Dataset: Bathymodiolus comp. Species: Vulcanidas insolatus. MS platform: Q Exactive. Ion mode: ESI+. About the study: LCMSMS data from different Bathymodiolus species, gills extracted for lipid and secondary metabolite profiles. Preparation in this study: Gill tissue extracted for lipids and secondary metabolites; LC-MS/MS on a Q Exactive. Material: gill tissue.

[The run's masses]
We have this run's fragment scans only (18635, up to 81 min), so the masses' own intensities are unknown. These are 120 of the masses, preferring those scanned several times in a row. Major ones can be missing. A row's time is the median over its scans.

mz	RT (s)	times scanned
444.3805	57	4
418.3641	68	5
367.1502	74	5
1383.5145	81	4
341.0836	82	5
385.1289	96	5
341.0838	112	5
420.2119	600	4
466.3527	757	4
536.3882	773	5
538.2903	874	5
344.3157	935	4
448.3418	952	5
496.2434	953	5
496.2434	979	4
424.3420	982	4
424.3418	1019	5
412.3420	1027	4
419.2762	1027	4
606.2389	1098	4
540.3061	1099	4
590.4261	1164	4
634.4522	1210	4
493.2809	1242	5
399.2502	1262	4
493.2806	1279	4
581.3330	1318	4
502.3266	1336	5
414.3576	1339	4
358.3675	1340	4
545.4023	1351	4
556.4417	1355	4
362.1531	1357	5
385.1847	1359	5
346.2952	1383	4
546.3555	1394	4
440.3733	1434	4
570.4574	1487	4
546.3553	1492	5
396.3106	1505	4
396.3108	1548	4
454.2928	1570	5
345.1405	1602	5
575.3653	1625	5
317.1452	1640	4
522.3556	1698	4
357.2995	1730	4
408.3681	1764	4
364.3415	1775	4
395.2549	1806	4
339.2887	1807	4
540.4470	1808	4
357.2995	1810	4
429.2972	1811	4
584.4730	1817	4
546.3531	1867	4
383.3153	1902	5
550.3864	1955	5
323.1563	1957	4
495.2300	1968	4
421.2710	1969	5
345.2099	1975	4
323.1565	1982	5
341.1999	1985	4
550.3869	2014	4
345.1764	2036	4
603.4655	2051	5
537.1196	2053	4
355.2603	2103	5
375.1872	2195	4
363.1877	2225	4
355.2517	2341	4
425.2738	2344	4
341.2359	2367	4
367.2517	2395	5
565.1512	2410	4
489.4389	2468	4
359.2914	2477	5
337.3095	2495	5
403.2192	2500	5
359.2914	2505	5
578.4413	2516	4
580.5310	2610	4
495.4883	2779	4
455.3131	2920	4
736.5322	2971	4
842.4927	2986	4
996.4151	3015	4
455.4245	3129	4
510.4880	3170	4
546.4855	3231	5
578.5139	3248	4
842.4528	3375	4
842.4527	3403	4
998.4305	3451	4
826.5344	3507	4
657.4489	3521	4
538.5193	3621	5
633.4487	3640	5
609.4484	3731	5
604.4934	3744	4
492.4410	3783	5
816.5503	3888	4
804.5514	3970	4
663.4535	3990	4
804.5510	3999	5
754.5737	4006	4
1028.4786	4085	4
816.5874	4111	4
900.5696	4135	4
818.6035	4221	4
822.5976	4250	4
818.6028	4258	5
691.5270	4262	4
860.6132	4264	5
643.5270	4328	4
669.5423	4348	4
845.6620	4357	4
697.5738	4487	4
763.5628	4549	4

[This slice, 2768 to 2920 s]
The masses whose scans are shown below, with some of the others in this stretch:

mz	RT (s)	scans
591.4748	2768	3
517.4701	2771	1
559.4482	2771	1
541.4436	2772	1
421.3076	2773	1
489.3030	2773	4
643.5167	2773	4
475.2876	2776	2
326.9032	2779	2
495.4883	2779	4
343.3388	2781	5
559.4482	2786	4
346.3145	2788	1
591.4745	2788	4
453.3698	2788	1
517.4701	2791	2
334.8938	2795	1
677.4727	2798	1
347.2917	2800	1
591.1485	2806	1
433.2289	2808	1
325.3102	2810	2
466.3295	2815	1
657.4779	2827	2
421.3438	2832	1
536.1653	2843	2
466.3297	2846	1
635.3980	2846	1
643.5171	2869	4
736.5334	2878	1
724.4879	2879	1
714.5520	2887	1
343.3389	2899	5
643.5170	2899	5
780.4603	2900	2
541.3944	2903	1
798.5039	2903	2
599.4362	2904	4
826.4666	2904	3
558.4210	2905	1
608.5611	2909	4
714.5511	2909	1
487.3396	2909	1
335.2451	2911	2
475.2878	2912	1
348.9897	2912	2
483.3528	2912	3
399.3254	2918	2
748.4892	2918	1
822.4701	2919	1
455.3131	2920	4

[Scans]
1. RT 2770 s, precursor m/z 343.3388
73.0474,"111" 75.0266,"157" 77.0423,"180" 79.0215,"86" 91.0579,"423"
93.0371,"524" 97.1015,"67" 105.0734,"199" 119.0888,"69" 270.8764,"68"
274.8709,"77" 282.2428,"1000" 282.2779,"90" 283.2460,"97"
Fragments with one fitting formula: 97.1015 C7H13+.

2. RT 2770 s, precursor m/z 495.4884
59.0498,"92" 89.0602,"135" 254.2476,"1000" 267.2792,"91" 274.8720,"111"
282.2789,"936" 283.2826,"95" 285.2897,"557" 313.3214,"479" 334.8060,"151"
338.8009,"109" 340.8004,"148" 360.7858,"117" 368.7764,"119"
Ion C31H63N2O2+, likely [M+H]+ of C31H62N2O2; structure open.

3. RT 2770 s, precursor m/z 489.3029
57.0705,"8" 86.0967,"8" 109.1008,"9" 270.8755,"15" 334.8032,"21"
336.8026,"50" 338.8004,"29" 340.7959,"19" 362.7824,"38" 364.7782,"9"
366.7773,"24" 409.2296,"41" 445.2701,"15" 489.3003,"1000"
Fragments with one fitting formula: 86.0967 C5H12N+, 57.0705 C4H9+.

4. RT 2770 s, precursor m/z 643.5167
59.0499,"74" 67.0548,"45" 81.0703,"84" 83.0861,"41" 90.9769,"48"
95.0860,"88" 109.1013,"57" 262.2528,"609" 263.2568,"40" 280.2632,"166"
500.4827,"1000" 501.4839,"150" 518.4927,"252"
[M+H]+ of C36H71N2O5P; a weak lead is CCCCCCCCCC=CCCC=CC(O)C(COP(=O)(O)CCN)NC(=O)CCCCCCCCCCCCCCC or something close to it.

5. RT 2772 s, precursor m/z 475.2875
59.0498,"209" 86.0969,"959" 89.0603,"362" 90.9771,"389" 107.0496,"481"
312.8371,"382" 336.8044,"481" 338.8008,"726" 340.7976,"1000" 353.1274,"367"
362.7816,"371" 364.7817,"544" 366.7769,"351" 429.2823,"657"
Losses from the precursor: CH2O2 to 429.2823. Fragments with one fitting formula: 107.0496 C7H7O+, 89.0603 C4H9O2+, 86.0969 C5H12N+, 59.0498 C3H7O+.

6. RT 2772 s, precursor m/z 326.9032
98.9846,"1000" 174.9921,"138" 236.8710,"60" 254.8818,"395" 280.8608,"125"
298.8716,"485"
Reads as inorganic or metal-containing ion. Confidence 0.80.

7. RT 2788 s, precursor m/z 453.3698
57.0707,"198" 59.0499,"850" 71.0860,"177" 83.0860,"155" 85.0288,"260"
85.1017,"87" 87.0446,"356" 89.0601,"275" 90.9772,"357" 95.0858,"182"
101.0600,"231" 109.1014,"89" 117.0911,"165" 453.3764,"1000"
Fragments with one fitting formula: 117.0911 C6H13O2+, 109.1014 C8H13+, 101.0600 C5H9O2+, 95.0858 C7H11+, 89.0601 C4H9O2+, 87.0446 C4H7O2+, 85.1017 C6H13+, 85.0288 C4H5O2+, 83.0860 C6H11+, 71.0860 C5H11+.

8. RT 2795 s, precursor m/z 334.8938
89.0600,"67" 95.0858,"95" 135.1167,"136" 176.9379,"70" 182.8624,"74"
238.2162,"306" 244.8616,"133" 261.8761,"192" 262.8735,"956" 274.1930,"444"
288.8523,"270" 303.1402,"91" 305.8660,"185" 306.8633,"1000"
Losses from the precursor: C2H4 to 306.8633, C2H6O to 288.8523. Fragments with one fitting formula: 95.0858 C7H11+, 89.0600 C4H9O2+.

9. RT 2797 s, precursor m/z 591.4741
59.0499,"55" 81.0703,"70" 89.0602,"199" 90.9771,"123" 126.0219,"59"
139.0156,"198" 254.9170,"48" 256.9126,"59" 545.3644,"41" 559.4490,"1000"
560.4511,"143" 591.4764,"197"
Losses from the precursor: CH4O to 559.4490. Fragments with one fitting formula: 89.0602 C4H9O2+, 81.0703 C6H9+, 59.0499 C3H7O+. Ranked ion formulas (unconfirmed): C33H68O6P+, score 0.49; C35H63N2O5+, score 0.12.

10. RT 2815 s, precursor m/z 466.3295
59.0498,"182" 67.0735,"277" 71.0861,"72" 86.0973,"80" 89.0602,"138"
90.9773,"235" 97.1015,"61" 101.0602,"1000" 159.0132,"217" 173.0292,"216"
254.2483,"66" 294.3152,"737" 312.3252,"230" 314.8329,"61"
Composition C23H49NO6P+; not identified further.

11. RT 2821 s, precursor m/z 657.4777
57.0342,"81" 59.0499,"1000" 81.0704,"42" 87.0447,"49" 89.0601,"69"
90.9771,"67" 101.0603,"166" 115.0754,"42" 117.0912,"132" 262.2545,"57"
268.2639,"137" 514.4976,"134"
Likely PPG (11), CC(O)COC(C)COC(C)COC(C)COC(C)COC(C)COC(C)COC(C)COC(C)COC(C)COC(C)CO (C33H68O12, [M+H]+). Confidence 0.85. Likely class: Organooxygen compounds.
Assigned peaks: m/z 117.0912 C6H13O2+; m/z 115.0754 C6H11O2+; m/z 101.0603 C5H9O2+; m/z 89.0601 C4H9O2+ (piece *COC(C)CO); m/z 87.0447 C4H7O2+; m/z 81.0704 C6H9+; m/z 59.0499 C3H7O+; m/z 57.0342 C3H5O+
Chance of each structure for C33H68O12 [M+H]+: PPG (11), CC(O)COC(C)COC(C)COC(C)COC(C)COC(C)COC(C)COC(C)COC(C)COC(C)COC(C)CO (85%); not listed (15%)

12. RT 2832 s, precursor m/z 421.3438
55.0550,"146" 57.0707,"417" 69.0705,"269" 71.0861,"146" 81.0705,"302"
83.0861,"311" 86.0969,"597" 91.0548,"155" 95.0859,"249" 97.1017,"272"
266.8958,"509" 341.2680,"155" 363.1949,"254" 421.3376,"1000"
Fragments with one fitting formula: 97.1017 C7H13+, 95.0859 C7H11+, 91.0548 C7H7+, 86.0969 C5H12N+, 83.0861 C6H11+, 81.0705 C6H9+, 71.0861 C5H11+, 69.0705 C5H9+.

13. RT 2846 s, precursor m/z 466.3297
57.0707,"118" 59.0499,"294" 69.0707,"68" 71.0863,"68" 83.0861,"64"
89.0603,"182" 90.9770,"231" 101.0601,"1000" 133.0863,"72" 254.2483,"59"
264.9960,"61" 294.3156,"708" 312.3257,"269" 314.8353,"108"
Ion C23H49NO6P+, likely [M+H]+ of C23H48NO6P; structure open. Confidence 0.91.
Assigned peaks: m/z 294.3156 C20H40N+ (loss of C3H9O6P); m/z 254.2483 C16H32NO+; m/z 101.0601 C5H9O2+; m/z 83.0861 C6H11+; m/z 71.0863 C5H11+; m/z 69.0707 C5H9+; m/z 59.0499 C3H7O+; m/z 57.0707 C4H9+

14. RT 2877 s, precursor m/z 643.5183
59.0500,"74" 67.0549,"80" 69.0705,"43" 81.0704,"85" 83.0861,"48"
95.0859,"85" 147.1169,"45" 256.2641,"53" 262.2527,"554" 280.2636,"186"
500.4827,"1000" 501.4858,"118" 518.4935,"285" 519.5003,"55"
[M+H]+ of C36H71N2O5P; a weak lead is CCCCCCCCCC=CCCC=CC(O)C(COP(=O)(O)CCN)NC(=O)CCCCCCCCCCCCCCC or something close to it. Confidence 0.52. Likely class: Sphingolipids.
Assigned peaks: m/z 518.4935 C34H64NO2+ (loss of C2H8NO3P); m/z 500.4827 C34H62NO+; m/z 280.2636 C18H34NO+; m/z 256.2641 C16H34NO+; m/z 147.1169 C11H15+; m/z 95.0859 C7H11+; m/z 83.0861 C6H11+; m/z 81.0704 C6H9+; m/z 69.0705 C5H9+; m/z 67.0549 C5H7+; m/z 59.0500 C3H7O+
Chance of each structure for C36H71N2O5P [M+H]+: CCCCCCCCCC=CCCC=CC(O)C(COP(=O)(O)CCN)NC(=O)CCCCCCCCCCCCCCC (38%); not listed (62%)

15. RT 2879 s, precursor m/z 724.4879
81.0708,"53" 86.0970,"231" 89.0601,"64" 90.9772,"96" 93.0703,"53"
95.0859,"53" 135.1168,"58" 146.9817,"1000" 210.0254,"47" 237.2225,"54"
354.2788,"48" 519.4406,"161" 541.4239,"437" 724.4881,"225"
Ion C38H72NNaO8P+, likely [M+Na]+ of C38H72NO8P; structure open. Confidence 0.93. Likely class: Glycerophospholipids.
Assigned peaks: m/z 724.4881 C38H72NNaO8P+ precursor; m/z 519.4406 C31H60NaO4+; m/z 237.2225 C16H29O+; m/z 146.9817 C2H5NaO4P+; m/z 135.1168 C10H15+; m/z 95.0859 C7H11+; m/z 93.0703 C7H9+; m/z 86.0970 C5H12N+; m/z 81.0708 C6H9+

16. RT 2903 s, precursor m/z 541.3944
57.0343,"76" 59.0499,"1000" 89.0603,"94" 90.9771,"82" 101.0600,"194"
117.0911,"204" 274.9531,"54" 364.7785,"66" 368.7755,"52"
Tentatively PPG (9), CC(O)COC(C)COC(C)COC(C)COC(C)COC(C)COC(C)COC(C)COC(C)CO (C27H56O10, [M+H]+). Confidence 0.63. Likely class: Organooxygen compounds.
Assigned peaks: m/z 117.0911 C6H13O2+; m/z 101.0600 C5H9O2+; m/z 89.0603 C4H9O2+; m/z 59.0499 C3H7O+; m/z 57.0343 C3H5O+
Chance of each structure for C27H56O10 [M+H]+: PPG (9), CC(O)COC(C)COC(C)COC(C)COC(C)COC(C)COC(C)COC(C)COC(C)CO (63%); not listed (37%)

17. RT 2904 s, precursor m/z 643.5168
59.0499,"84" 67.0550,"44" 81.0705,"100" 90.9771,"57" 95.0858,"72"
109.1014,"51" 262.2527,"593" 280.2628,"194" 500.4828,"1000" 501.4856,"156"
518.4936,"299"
[M+H]+ of C36H71N2O5P; a weak lead is CCCCCCCCCC=CCCC=CC(O)C(COP(=O)(O)CCN)NC(=O)CCCCCCCCCCCCCCC or something close to it. Confidence 0.52. Likely class: Sphingolipids.
Assigned peaks: m/z 518.4936 C34H64NO2+ (loss of C2H8NO3P); m/z 500.4828 C34H62NO+; m/z 109.1014 C8H13+; m/z 95.0858 C7H11+; m/z 81.0705 C6H9+; m/z 67.0550 C5H7+; m/z 59.0499 C3H7O+
Chance of each structure for C36H71N2O5P [M+H]+: CCCCCCCCCC=CCCC=CC(O)C(COP(=O)(O)CCN)NC(=O)CCCCCCCCCCCCCCC (38%); not listed (62%)

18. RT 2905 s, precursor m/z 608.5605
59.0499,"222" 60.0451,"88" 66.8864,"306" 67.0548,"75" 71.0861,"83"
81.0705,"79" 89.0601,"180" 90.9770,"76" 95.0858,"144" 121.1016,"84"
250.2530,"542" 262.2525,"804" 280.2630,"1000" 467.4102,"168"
Composition C38H74NO4+; not identified further.

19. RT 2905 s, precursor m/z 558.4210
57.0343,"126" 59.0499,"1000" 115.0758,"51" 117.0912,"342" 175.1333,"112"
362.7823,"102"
Tentatively PPG (9), CC(O)COC(C)COC(C)COC(C)COC(C)COC(C)COC(C)COC(C)COC(C)CO (C27H56O10, [M+NH4]+). Confidence 0.57.
Assigned peaks: m/z 175.1333 C9H19O3+; m/z 117.0912 C6H13O2+; m/z 115.0758 C6H11O2+; m/z 59.0499 C3H7O+; m/z 57.0343 C3H5O+
Chance of each structure for C27H56O10 [M+NH4]+: PPG (9), CC(O)COC(C)COC(C)COC(C)COC(C)COC(C)COC(C)COC(C)COC(C)CO (57%); not listed (43%)

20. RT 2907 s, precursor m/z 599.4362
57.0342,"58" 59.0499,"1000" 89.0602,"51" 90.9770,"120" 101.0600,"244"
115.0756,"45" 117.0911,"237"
[M+H]+ of C30H62O11; a weak lead is CC(O)COC(C)COC(C)COC(C)COC(C)COCC(C)OCC(C)OCC(C)OCC(C)OCC(C)O or something close to it. Confidence 0.52. Likely class: Organooxygen compounds.
Assigned peaks: m/z 117.0911 C6H13O2+; m/z 115.0756 C6H11O2+; m/z 101.0600 C5H9O2+; m/z 89.0602 C4H9O2+; m/z 59.0499 C3H7O+; m/z 57.0342 C3H5O+

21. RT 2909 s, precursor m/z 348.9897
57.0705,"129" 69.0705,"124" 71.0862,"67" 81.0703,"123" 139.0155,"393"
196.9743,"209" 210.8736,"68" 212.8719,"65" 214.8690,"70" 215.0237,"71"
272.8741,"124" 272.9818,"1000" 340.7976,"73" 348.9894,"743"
Composition C9H18Cl3NaO4P+; not identified further.

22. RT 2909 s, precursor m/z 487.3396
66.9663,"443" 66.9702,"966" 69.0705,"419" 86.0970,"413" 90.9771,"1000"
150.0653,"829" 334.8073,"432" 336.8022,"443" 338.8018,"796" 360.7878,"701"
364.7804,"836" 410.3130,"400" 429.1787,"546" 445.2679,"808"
Fragments with one fitting formula: 86.0970 C5H12N+, 69.0705 C5H9+.

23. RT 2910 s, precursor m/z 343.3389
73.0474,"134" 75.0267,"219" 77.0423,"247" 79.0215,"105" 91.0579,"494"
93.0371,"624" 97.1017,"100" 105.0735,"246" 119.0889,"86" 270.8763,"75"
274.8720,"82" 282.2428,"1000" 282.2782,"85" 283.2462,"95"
Fragments with one fitting formula: 97.1017 C7H13+.

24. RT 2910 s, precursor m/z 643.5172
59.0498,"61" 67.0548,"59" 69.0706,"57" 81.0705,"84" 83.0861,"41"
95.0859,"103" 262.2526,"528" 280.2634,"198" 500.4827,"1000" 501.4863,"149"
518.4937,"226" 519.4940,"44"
[M+H]+ of C36H71N2O5P; a weak lead is CCCCCCCCCC=CCCC=CC(O)C(COP(=O)(O)CCN)NC(=O)CCCCCCCCCCCCCCC or something close to it. Confidence 0.52. Likely class: Sphingolipids.
Assigned peaks: m/z 518.4937 C34H64NO2+ (loss of C2H8NO3P); m/z 500.4827 C34H62NO+; m/z 95.0859 C7H11+; m/z 83.0861 C6H11+; m/z 81.0705 C6H9+; m/z 69.0706 C5H9+; m/z 67.0548 C5H7+; m/z 59.0498 C3H7O+
Chance of each structure for C36H71N2O5P [M+H]+: CCCCCCCCCC=CCCC=CC(O)C(COP(=O)(O)CCN)NC(=O)CCCCCCCCCCCCCCC (38%); not listed (62%)

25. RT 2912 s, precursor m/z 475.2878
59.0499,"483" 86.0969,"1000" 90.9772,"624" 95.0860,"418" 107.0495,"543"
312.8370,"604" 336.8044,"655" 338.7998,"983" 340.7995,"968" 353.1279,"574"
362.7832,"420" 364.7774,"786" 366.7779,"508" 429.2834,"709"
Losses from the precursor: CH2O2 to 429.2834. Fragments with one fitting formula: 107.0495 C7H7O+, 95.0860 C7H11+, 86.0969 C5H12N+.

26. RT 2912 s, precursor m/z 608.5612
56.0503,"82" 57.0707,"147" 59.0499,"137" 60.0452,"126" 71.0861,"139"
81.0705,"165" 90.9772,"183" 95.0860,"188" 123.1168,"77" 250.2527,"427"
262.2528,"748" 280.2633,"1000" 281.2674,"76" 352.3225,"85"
Composition C38H74NO4+; not identified further. Confidence 1.00.
Assigned peaks: m/z 352.3225 C22H42NO2+; m/z 262.2528 C18H32N+; m/z 123.1168 C9H15+; m/z 95.0860 C7H11+; m/z 81.0705 C6H9+; m/z 71.0861 C5H11+; m/z 60.0452 C2H6NO+; m/z 59.0499 C3H7O+; m/z 57.0707 C4H9+; m/z 56.0503 C3H6N+

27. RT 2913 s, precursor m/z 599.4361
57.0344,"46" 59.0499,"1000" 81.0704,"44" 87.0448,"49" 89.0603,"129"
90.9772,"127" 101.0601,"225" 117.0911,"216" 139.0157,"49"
[M+H]+ of C30H62O11; a weak lead is CC(O)COC(C)COC(C)COC(C)COC(C)COCC(C)OCC(C)OCC(C)OCC(C)OCC(C)O or something close to it. Confidence 0.52.
Assigned peaks: m/z 117.0911 C6H13O2+; m/z 101.0601 C5H9O2+; m/z 89.0603 C4H9O2+; m/z 87.0448 C4H7O2+; m/z 81.0704 C6H9+; m/z 59.0499 C3H7O+; m/z 57.0344 C3H5O+

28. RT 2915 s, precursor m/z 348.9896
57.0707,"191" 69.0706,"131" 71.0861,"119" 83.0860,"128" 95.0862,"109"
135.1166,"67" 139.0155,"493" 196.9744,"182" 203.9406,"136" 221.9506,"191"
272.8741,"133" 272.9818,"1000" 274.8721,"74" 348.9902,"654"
Composition C9H18Cl3NaO4P+; not identified further.

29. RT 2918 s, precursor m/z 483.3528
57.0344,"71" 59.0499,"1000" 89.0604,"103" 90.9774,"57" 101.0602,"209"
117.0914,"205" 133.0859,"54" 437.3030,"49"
[M+H]+ of C24H50O9; probably PPG (8), CC(O)COC(C)COC(C)COC(C)COC(C)COC(C)COC(C)COC(C)CO or a near isomer. Confidence 0.89. Likely class: Organooxygen compounds.
Assigned peaks: m/z 133.0859 C6H13O3+; m/z 117.0914 C6H13O2+; m/z 101.0602 C5H9O2+; m/z 89.0604 C4H9O2+; m/z 59.0499 C3H7O+; m/z 57.0344 C3H5O+
Chance of each structure for C24H50O9 [M+H]+: PPG (8), CC(O)COC(C)COC(C)COC(C)COC(C)COC(C)COC(C)COC(C)CO (21%); CC(O)COC(C)COC(C)COC(C)COCC(C)OCC(C)OCC(C)OCC(C)O (12%); not listed (67%)

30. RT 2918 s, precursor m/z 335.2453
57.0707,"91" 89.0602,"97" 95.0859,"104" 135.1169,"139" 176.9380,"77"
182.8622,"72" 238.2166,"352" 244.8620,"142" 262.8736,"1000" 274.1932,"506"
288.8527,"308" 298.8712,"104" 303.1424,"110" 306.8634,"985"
Fragments with one fitting formula: 135.1169 C10H15+, 95.0859 C7H11+, 89.0602 C4H9O2+.

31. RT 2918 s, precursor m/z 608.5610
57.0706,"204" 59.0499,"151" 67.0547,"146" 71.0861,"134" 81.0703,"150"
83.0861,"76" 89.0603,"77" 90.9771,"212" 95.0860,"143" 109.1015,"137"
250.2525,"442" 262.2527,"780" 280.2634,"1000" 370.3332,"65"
Composition C38H74NO4+; not identified further.

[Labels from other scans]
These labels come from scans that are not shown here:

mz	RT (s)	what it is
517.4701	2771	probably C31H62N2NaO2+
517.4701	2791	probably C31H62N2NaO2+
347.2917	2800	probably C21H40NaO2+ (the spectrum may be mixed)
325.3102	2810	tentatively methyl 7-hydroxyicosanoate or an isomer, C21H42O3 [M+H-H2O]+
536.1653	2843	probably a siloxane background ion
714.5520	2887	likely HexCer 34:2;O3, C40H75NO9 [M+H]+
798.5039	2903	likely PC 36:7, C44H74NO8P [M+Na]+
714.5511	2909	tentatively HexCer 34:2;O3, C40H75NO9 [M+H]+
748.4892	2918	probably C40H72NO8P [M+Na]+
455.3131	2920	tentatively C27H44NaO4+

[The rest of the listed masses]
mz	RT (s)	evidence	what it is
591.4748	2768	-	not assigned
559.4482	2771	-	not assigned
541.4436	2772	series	likely an ethoxylated polymer, in a series with steps of C2H4O
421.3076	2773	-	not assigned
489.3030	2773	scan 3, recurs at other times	not assigned (perhaps background, or a peak's tail)
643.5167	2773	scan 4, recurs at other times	tentatively CCCCCCCCCC=CCCC=CC(O)C(COP(=O)(O)CCN)NC(=O)CCCCCCCCCCCCCCC or an isomer, C36H71N2O5P [M+H]+ (perhaps background, or a peak's tail)
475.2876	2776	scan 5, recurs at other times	not assigned (perhaps background, or a peak's tail)
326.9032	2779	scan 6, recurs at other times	probably an inorganic or metal-containing ion (perhaps background, or a peak's tail)
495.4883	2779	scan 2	probably C31H62N2O2 [M+H]+
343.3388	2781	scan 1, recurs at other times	not assigned (perhaps background, or a peak's tail)
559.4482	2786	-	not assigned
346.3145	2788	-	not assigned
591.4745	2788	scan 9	not assigned
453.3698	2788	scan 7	not assigned
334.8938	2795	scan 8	not assigned
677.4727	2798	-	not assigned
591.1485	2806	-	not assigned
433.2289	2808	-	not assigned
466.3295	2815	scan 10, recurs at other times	probably C23H49NO6P+ (perhaps background, or a peak's tail)
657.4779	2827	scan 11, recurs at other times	likely PPG (11), C33H68O12 [M+H]+, usually a lab contaminant (perhaps background, or a peak's tail)
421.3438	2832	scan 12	not assigned
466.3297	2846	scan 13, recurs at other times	probably C23H48NO6P [M+H]+ (perhaps background, or a peak's tail)
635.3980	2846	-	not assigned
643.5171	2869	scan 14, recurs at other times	tentatively CCCCCCCCCC=CCCC=CC(O)C(COP(=O)(O)CCN)NC(=O)CCCCCCCCCCCCCCC or an isomer, C36H71N2O5P [M+H]+ (perhaps background, or a peak's tail)
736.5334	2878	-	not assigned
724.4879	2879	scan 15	probably C38H72NO8P [M+Na]+
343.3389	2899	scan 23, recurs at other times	not assigned (perhaps background, or a peak's tail)
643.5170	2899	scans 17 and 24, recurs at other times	tentatively CCCCCCCCCC=CCCC=CC(O)C(COP(=O)(O)CCN)NC(=O)CCCCCCCCCCCCCCC or an isomer, C36H71N2O5P [M+H]+ (perhaps background, or a peak's tail)
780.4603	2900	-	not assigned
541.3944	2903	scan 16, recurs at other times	tentatively PPG (9), C27H56O10 [M+H]+, usually a lab contaminant (perhaps background, or a peak's tail)
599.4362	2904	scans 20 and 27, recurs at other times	tentatively CC(O)COC(C)COC(C)COC(C)COC(C)COCC(C)OCC(C)OCC(C)OCC(C)OCC(C)O or an isomer, C30H62O11 [M+H]+, usually a lab contaminant (perhaps background, or a peak's tail)
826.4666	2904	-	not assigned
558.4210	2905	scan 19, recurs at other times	tentatively PPG (9), C27H56O10 [M+NH4]+, usually a lab contaminant (perhaps background, or a peak's tail)
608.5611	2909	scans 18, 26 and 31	probably C38H74NO4+
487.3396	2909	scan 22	not assigned
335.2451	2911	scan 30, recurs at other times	not assigned (perhaps background, or a peak's tail)
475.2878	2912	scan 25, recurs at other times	not assigned (perhaps background, or a peak's tail)
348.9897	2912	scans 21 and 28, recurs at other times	probably C9H18Cl3NaO4P+ (perhaps background, or a peak's tail)
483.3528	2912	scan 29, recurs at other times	likely PPG (8) or an isomer, C24H50O9 [M+H]+, usually a lab contaminant (perhaps background, or a peak's tail)
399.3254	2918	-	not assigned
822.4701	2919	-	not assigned